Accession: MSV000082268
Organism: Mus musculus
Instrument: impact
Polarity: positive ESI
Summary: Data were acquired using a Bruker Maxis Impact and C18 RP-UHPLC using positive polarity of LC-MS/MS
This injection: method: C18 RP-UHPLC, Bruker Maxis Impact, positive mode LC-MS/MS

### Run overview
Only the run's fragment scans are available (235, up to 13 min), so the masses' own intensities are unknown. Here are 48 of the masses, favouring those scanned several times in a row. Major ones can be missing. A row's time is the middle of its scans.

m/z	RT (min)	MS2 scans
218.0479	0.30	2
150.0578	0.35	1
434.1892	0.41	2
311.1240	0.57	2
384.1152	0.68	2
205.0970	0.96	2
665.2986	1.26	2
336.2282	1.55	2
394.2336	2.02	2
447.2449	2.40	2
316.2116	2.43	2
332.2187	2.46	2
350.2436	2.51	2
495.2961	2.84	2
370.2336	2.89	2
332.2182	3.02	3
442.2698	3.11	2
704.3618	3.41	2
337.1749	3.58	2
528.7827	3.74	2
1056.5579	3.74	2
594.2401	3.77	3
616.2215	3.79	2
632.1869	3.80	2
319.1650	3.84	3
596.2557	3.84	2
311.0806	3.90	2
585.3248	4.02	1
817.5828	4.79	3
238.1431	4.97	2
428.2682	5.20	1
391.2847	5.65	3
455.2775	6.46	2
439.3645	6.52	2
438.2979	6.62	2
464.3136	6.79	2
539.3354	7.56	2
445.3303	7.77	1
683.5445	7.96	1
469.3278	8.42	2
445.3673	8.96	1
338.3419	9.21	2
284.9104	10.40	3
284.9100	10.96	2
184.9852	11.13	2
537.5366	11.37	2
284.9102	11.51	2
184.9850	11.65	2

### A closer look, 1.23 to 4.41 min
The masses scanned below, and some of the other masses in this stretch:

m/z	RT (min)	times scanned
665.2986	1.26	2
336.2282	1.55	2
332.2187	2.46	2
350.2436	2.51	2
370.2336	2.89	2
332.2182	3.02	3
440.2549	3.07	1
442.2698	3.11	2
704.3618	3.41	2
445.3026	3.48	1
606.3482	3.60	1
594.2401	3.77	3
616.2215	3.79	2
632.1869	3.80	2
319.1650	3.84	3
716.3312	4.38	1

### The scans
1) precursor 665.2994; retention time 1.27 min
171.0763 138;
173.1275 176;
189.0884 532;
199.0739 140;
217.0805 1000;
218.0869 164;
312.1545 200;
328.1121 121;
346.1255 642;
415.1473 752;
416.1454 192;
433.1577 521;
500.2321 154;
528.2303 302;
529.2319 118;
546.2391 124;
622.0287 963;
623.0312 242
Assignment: Ion C26H45N6O14+, likely [M+H]+ of C26H44N6O14; structure open.
Peaks:
171.0763 C7H11N2O3+
173.1275 C8H17N2O2+
189.0884 C8H9N6+
199.0739 C11H9N3O+•
217.0805 C6H11N5O4+•
312.1545 C14H22N3O5+
415.1473 C18H25NO10+•
433.1577 C18H27NO11+•
500.2321 C20H38NO13+ loss of C6H7N5O
528.2303 C22H34N5O10+ loss of C4H11NO4
546.2391 C22H36N5O11+ loss of C4H9NO3

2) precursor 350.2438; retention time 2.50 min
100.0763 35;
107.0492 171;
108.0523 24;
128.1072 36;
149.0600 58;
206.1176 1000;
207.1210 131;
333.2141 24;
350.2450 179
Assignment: Ion C19H32N3O3+, likely [M+H]+ of C19H31N3O3; structure open.
Peaks:
107.0492 C7H7O+
149.0600 C9H9O2+
206.1176 C12H16NO2+ loss of C7H16N2O
350.2450 precursor
Ranked candidates for C19H31N3O3 [M+H]+:
CCC(=O)NCCCCNCCCNC(=O)CCc1ccc(O)cc1 (in silico): 0.17
not listed: 0.83

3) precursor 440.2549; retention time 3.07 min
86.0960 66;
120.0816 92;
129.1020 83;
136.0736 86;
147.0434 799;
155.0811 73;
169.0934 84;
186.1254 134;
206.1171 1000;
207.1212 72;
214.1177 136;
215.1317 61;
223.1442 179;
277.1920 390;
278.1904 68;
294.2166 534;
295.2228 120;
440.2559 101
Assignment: Ion C25H34N3O4+, likely [M+H]+ of C25H33N3O4; structure open.
Peaks:
86.0960 C5H12N+
129.1020 C6H13N2O+
147.0434 C9H7O2+
155.0811 C7H11N2O2+
206.1171 C12H16NO2+
214.1177 C9H16N3O3+
223.1442 C12H19N2O2+
278.1904 C20H24N+ loss of C5H10N2O4
294.2166 C16H28N3O2+ loss of C9H6O2
440.2559 precursor
Ranked candidates for C25H33N3O4 [M+H]+:
NCCCCN(CCCNC(=O)CCc1ccc(O)cc1)C(=O)C=Cc1ccc(O)cc1 (in silico): 0.13
O=C(C=Cc1ccc(O)cc1)NCCCCNCCCNC(=O)CCc1ccc(O)cc1 (in silico): 0.09
not listed: 0.78

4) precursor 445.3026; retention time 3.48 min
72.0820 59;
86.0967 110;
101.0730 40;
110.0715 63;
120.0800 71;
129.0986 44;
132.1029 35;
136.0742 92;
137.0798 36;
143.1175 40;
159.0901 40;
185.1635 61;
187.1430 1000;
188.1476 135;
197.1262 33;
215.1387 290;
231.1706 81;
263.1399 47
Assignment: Ion C21H41N4O6+, likely [M+H]+ of C21H40N4O6; structure open.
Peaks:
86.0967 C5H12N+
110.0715 C5H8N3+
120.0800 C8H10N+
187.1430 C9H19N2O2+
215.1387 C10H19N2O3+
231.1706 C11H23N2O3+

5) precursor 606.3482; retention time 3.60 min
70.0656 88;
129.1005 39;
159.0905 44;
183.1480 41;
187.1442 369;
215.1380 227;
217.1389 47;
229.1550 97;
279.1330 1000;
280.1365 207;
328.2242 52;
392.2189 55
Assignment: Ion C30H48N5O8+, likely [M+H]+ of C30H47N5O8; structure open. Likely class: Polypeptides.
Peaks:
70.0656 C4H8N+
159.0905 C10H11N2+
183.1480 C10H19N2O+
187.1442 C9H19N2O2+
215.1380 C10H19N2O3+
229.1550 C11H21N2O3+
279.1330 C14H19N2O4+

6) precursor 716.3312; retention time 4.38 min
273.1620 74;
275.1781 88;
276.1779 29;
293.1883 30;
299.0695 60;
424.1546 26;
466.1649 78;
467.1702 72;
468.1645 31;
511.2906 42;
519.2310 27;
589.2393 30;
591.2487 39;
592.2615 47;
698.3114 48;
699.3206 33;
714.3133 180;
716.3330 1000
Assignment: C36H43FN9O6+ fits the precursor's mass; [M+H]+ of C36H42FN9O6. Structure not assigned.
Peaks:
275.1781 C21H23+
276.1779 C9H22N7O3+
293.1883 C14H22FN6+
299.0695 C20H11O3+
589.2393 C28H31N9O6+•
592.2615 C28H34N9O6+ loss of C8H9F
716.3330 precursor

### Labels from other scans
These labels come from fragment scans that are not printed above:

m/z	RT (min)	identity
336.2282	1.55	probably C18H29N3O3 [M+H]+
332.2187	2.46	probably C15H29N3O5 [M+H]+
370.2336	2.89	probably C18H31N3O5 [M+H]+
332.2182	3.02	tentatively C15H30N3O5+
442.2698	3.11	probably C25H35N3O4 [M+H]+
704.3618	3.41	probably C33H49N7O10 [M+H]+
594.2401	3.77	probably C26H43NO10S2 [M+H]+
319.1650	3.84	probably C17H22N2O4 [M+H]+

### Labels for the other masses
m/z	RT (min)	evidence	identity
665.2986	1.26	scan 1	probably C26H44N6O14 [M+H]+
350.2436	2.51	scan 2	probably C19H31N3O3 [M+H]+
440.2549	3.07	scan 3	probably C25H33N3O4 [M+H]+
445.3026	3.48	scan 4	probably C21H40N4O6 [M+H]+
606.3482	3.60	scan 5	probably C30H47N5O8 [M+H]+
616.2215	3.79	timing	probably [M+Na]+ of the molecule that gives 594.2401 (C26H43NO10S2)
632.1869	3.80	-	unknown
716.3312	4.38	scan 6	probably C36H42FN9O6 [M+H]+

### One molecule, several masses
- At 3.77 min, 2 masses probably come from one molecule, C26H43NO10S2: 594.2401 [M+H]+ and 616.2215 [M+Na]+.